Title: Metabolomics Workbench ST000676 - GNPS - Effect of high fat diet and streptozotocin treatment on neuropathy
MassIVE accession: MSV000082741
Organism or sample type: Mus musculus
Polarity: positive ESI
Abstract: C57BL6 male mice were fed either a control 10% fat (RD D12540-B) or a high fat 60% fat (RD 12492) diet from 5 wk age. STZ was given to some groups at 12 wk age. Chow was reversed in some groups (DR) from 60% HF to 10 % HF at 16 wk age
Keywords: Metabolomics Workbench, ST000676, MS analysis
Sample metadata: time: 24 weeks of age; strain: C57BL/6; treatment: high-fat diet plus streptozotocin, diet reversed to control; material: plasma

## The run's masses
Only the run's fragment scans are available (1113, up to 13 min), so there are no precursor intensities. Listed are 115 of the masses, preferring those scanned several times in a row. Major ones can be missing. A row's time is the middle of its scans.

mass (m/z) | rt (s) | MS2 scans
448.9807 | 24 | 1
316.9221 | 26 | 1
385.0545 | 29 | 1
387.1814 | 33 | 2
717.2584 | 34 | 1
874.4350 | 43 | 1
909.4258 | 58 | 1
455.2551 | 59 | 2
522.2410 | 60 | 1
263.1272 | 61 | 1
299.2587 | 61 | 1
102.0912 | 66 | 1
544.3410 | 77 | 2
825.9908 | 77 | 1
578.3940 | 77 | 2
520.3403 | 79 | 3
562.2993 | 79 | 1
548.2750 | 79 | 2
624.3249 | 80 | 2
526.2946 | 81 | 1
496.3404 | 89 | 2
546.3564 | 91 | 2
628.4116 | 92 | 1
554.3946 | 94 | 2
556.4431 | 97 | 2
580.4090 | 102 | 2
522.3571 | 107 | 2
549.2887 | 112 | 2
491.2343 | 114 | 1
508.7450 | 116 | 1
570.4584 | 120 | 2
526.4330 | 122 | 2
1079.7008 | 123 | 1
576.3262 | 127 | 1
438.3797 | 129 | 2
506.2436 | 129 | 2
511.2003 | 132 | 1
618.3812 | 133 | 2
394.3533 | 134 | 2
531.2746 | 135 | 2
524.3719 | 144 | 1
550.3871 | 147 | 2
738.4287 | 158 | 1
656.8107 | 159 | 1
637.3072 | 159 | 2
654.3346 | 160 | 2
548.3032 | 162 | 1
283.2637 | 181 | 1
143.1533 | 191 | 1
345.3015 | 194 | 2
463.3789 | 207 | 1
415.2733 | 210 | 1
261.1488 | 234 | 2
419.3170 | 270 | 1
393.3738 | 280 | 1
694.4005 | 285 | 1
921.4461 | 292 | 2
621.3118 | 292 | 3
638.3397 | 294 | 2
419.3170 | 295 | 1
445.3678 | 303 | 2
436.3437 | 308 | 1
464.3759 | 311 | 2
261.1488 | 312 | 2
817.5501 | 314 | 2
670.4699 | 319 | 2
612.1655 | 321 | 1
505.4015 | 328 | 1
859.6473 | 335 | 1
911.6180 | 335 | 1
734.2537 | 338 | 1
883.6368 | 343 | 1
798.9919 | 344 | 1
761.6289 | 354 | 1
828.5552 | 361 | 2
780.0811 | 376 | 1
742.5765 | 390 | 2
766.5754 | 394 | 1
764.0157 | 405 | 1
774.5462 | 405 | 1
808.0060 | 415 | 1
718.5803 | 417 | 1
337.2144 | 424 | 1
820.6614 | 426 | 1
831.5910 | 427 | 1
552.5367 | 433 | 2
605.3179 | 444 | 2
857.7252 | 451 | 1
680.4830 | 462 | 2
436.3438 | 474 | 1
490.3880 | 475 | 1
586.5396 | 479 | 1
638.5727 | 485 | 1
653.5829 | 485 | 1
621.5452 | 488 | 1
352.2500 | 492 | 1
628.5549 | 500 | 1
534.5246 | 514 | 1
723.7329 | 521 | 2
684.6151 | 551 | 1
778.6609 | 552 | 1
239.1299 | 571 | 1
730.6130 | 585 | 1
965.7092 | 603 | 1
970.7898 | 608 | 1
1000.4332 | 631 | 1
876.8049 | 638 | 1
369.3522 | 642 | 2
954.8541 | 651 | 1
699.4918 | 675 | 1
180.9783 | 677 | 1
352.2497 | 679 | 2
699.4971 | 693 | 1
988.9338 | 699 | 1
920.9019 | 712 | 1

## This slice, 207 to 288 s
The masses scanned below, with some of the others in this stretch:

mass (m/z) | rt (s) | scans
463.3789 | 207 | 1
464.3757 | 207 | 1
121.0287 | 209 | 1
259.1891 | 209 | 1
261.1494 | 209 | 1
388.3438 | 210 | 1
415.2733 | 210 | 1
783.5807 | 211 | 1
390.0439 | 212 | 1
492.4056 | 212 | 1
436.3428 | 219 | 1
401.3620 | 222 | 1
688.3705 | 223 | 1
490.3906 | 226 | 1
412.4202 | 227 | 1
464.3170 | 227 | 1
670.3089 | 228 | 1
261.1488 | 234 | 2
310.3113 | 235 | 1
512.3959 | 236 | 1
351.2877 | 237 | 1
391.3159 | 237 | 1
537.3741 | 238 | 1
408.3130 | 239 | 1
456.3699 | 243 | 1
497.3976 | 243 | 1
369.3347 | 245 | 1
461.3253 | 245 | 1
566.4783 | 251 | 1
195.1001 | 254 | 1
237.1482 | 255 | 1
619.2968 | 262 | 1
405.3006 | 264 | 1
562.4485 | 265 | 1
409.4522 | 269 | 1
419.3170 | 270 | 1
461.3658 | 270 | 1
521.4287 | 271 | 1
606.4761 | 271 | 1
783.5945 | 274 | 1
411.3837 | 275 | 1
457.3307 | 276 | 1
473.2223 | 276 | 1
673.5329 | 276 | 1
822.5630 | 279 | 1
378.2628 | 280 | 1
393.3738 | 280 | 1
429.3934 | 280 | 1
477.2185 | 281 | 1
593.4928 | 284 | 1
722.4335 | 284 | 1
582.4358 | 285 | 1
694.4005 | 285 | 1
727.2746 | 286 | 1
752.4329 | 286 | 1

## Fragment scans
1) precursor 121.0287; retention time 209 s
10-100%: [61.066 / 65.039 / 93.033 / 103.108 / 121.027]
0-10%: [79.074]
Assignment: Composition C7H5O2+; not identified further.

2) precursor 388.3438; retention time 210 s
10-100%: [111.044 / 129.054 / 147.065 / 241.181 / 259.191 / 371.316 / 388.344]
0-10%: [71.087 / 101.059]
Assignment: Composition C22H46NO4+; not identified further. (p = 1.00). Likely class: Fatty Acyls.
Fragment ions:
- 101.059 = C5H9O2+
- 111.044 = C6H7O2+
- 129.054 = C6H9O3+
- 147.065 = C6H11O4+
- 259.191 = C14H27O4+
- 371.316 = C22H43O4+ loss of NH3
- 388.344 = C22H46NO4+ (precursor)

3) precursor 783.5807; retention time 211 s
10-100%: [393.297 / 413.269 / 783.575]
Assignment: Likely formula C46H80O8 ([M+Na]+, ion C46H80NaO8+). (p = 0.73).
Chance of each structure for C46H80O8 [M+Na]+:
- 13% CC(CCC(=O)O)C1CCC2C3C(O)CC4CC(OC(=O)CCCCCCCCCCCCCCCCCCCCC(=O)O)CCC4(C)C3CC(O)C12C (in silico)
- 87% none of these

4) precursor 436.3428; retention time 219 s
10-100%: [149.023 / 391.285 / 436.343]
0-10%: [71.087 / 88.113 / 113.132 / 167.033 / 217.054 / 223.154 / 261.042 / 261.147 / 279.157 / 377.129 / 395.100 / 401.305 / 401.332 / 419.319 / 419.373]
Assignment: Likely formula C26H42O4 ([M+NH4]+, ion C26H46NO4+). (p = 0.92). Likely class: Benzene and substituted derivatives.
Fragment ions:
- 149.023 = C8H5O3+
- 167.033 = C8H7O4+
- 279.157 = C16H23O4+
- 391.285 = C24H39O4+ loss of C2H7N
- 419.319 = C26H43O4+ loss of NH3
- 436.343 = C26H46NO4+ (precursor)

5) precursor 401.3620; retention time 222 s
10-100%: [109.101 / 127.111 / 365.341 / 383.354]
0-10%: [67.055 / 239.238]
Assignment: Likely formula C24H48O4 ([M+H]+, ion C24H49O4+). (p = 1.00). Likely class: Fatty Acyls.
Fragment ions:
- 67.055 = C5H7+
- 109.101 = C8H13+
- 127.111 = C8H15O+
- 239.238 = C16H31O+
- 365.341 = C24H45O2+ loss of 2 H2O
- 383.354 = C24H47O3+ loss of H2O

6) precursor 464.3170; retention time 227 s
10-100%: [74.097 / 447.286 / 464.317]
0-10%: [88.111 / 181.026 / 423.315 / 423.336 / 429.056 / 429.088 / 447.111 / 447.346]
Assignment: Losses from the precursor: NH3 to 447.286. By mass alone: 74.097 C4H12N+. Formula: undetermined. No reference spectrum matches.

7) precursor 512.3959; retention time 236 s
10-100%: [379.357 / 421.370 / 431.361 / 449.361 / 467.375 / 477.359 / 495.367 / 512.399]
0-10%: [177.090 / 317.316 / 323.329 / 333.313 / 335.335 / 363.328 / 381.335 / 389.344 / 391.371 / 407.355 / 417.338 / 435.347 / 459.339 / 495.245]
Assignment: Likely formula C29H50O6 ([M+NH4]+, ion C29H54NO6+). (p = 0.87).
Fragment ions:
- 177.090 = C11H13O2+
- 323.329 = C22H43O+
- 333.313 = C23H41O+
- 379.357 = C25H47O2+
- 381.335 = C24H45O3+
- 389.344 = C26H45O2+
- 417.338 = C27H45O3+
- 421.370 = C27H49O3+ loss of C2H5NO3
- 435.347 = C27H47O4+ loss of C2H7NO2
- 449.361 = C28H49O4+ loss of CH5NO2
- 467.375 = C28H51O5+ loss of CH3NO
- 477.359 = C29H49O5+ loss of H2O + NH3
- 495.367 = C29H51O6+ loss of NH3
- 512.399 = C29H54NO6+ (precursor)

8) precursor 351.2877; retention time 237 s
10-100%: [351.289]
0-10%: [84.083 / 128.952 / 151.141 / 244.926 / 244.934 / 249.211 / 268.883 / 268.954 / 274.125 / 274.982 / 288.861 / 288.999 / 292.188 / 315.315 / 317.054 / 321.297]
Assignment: Ion formula probably C20H40NaO3+. Another ion of the same compound would help confirm this.

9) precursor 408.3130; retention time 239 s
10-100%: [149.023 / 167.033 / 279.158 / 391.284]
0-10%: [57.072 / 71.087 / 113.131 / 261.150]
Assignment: Likely formula C24H38O4 ([M+NH4]+, ion C24H42NO4+). (p = 0.96). Likely class: Benzene and substituted derivatives.
Fragment ions:
- 149.023 = C8H5O3+
- 167.033 = C8H7O4+
- 279.158 = C16H23O4+
- 391.284 = C24H39O4+ loss of NH3

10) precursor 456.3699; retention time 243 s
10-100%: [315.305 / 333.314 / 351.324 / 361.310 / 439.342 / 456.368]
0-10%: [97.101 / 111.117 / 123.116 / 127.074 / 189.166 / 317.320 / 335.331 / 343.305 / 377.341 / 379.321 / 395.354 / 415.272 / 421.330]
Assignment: Composition C26H50NO5+; not identified further. (p = 0.99). Likely class: Fatty Acyls.
Fragment ions:
- 315.305 = C23H39+
- 317.320 = C23H41+
- 333.314 = C23H41O+
- 335.331 = C23H43O+
- 351.324 = C23H43O2+
- 361.310 = C24H41O2+
- 379.321 = C24H43O3+ loss of C2H7NO2
- 395.354 = C25H47O3+ loss of CH3NO2
- 421.330 = C26H45O4+ loss of H2O + NH3
- 439.342 = C26H47O5+ loss of NH3
- 456.368 = C26H50NO5+ (precursor)

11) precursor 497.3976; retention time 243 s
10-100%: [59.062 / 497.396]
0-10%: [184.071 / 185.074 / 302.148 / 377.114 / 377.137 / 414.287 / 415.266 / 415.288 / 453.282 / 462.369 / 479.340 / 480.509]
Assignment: Composition C28H53N2O5+; not identified further. Another ion of the same compound would help confirm this.

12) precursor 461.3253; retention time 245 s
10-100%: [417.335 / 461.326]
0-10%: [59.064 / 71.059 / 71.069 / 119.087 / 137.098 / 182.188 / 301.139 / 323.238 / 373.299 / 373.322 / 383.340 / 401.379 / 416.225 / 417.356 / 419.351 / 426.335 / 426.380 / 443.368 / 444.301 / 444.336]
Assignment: Ion formula probably C26H46NaO5+. Another ion of the same compound would help confirm this.

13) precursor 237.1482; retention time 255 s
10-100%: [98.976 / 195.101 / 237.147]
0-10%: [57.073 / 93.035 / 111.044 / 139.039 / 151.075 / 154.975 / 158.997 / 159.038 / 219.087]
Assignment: Losses from the precursor: C3H6 to 195.101. Formula candidates: C14H21O3+, score 0.10. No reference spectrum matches.

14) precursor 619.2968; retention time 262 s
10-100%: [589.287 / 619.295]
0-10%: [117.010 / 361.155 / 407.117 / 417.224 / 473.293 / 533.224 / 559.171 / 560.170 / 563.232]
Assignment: Losses from the precursor: CH2O to 589.287, C4H8 to 563.232. Formula: undetermined. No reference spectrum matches.

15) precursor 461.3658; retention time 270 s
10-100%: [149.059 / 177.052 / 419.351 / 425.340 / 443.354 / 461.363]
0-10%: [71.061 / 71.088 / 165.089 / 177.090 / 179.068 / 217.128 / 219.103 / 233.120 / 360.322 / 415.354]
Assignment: Likely formula C29H48O4 ([M+H]+, ion C29H49O4+). (p = 0.82).
Chance of each structure for C29H48O4 [M+H]+:
- 6% Cc1c(O)c(C)c(C(=O)O)c2c1CCC(C)(CCCC(C)CCCC(C)CCCC(C)C)O2
- 5% Cc1c(C)c2c(c(C(=O)O)c1O)CCC(C)(CCCC(C)CCCC(C)CCCC(C)C)O2
- 89% none of these
Fragment ions:
- 149.059 = C9H9O2+
- 419.351 = C27H47O3+ loss of C2H2O
- 425.340 = C29H45O2+ loss of 2 H2O
- 443.354 = C29H47O3+ loss of H2O
- 461.363 = C29H49O4+ (precursor)

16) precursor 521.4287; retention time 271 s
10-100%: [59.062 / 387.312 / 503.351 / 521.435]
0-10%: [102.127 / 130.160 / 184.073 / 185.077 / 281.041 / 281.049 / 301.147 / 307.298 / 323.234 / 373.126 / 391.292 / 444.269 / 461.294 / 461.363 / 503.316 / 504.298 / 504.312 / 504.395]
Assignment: By mass alone: 130.160 C8H20N+, 102.127 C6H16N+. Formula: undetermined. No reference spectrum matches.

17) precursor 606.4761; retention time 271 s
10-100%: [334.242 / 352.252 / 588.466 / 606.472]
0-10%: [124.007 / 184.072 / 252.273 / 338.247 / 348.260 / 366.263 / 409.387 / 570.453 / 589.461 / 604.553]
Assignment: Ion formula probably C33H68NO6S+. (p = 0.67).
Fragment ions:
- 334.242 = C17H36NO3S+
- 352.252 = C17H38NO4S+
- 409.387 = C27H53S+
- 570.453 = C33H64NO4S+ loss of 2 H2O
- 588.466 = C33H66NO5S+ loss of H2O
- 606.472 = C33H68NO6S+ (precursor)

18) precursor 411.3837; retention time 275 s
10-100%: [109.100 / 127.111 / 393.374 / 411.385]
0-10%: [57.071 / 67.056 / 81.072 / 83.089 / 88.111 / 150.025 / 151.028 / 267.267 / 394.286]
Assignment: Composition C26H51O3+; not identified further. (p = 1.00). Likely class: Fatty Acyls.
Fragment ions:
- 109.100 = C8H13+
- 127.111 = C8H15O+
- 267.267 = C18H35O+
- 393.374 = C26H49O2+ loss of H2O
- 411.385 = C26H51O3+ (precursor)

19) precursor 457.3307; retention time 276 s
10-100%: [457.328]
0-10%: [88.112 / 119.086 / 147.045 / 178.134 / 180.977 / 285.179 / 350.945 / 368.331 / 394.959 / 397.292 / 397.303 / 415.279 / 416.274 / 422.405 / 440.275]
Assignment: Ion formula probably C27H46NaO4+. Another ion of the same compound would help confirm this.

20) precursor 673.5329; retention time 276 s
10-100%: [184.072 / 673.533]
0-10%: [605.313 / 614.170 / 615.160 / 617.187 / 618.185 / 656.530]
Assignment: [M+H]+ of SM 32:2;O2, C37H73N2O6P (rule-based lipid annotation).
Fragment ions:
- 184.072 = C5H15NO4P+
- 673.533 = C37H74N2O6P+ (precursor)

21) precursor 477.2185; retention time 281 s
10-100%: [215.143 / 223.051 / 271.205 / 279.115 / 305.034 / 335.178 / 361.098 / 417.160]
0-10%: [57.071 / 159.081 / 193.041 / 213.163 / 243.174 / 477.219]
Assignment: Formula candidates: C29H34O4P+, score 0.69. Top candidate: [M+H]+ of C29H33O4P. If C29H34O4P+: fragments: 417.160 C26H26O3P+, 361.098 C22H18O3P+, 305.034 C18H10O3P+, 271.205 C19H27O+, 243.174 C17H23O+, 223.051 C11H12O3P+, 215.143 C15H19O+. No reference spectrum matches.

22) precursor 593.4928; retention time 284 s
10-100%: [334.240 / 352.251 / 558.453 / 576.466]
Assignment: [M+NH4]+ of C32H65NO5S; a weak lead is Sulfobacin B, CC(C)CCCCCCCCCCCC(=O)NC(CS(=O)(=O)O)C(O)CCCCCCCCCCCC(C)C or something close to it. (p = 0.59). Likely class: Fatty Acyls.
Fragment ions:
- 334.240 = C17H36NO3S+
- 352.251 = C17H38NO4S+
- 558.453 = C32H64NO4S+ loss of H2O + NH3
- 576.466 = C32H66NO5S+ loss of NH3

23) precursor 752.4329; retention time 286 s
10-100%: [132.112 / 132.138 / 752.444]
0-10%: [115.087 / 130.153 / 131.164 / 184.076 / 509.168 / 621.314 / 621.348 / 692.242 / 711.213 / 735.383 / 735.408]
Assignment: By mass alone: 132.138 C7H18NO+, 132.112 C5H14N3O+, 115.087 C5H11N2O+. Formula candidates: C38H62N3O12+, score 0.11. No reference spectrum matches.

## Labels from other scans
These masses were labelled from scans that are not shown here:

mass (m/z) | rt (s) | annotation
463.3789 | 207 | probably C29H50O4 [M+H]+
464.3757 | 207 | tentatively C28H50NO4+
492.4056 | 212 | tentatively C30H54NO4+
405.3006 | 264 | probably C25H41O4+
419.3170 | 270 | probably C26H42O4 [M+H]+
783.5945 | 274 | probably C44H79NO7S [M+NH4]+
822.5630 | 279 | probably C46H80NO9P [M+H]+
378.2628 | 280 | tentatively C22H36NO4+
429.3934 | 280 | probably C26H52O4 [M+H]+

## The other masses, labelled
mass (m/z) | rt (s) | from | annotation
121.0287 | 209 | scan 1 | probably C7H5O2+
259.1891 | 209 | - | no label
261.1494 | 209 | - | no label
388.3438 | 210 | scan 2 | C22H46NO4+
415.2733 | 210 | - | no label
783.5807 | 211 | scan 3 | probably C46H80O8 [M+Na]+
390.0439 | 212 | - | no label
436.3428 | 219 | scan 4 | probably C26H42O4 [M+NH4]+
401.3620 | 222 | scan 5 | probably C24H48O4 [M+H]+
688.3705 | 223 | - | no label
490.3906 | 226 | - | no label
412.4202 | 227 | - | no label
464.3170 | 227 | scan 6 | no label
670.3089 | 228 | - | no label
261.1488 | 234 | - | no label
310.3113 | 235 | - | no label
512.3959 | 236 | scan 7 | probably C29H50O6 [M+NH4]+
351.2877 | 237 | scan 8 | tentatively C20H40NaO3+
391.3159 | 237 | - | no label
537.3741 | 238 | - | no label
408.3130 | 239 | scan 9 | probably C24H38O4 [M+NH4]+
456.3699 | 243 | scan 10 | C26H50NO5+
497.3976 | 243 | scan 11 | probably C28H53N2O5+
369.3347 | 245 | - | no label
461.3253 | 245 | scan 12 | tentatively C26H46NaO5+
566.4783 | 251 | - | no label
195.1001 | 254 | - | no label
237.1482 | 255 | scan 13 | no label
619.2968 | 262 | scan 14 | no label
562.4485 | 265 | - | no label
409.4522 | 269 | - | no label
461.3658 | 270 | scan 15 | probably C29H48O4 [M+H]+
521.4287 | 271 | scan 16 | no label
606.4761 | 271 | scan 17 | tentatively C33H68NO6S+
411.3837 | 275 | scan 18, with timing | probably [M+H-H2O]+ of the molecule that gives 429.3934 (C26H52O4)
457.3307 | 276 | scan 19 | tentatively C27H46NaO4+
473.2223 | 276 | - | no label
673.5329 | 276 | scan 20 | SM 32:2;O2, C37H73N2O6P [M+H]+
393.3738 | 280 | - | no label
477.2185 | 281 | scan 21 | no label
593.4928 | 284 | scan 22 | tentatively Sulfobacin B or an isomer, C32H65NO5S [M+NH4]+
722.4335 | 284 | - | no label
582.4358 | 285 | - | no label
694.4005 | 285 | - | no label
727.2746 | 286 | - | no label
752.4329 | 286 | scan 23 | no label

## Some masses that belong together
- At 280 s, 2 masses probably come from one molecule, C26H52O4: 429.3934 [M+H]+ and 411.3837 [M+H-H2O]+.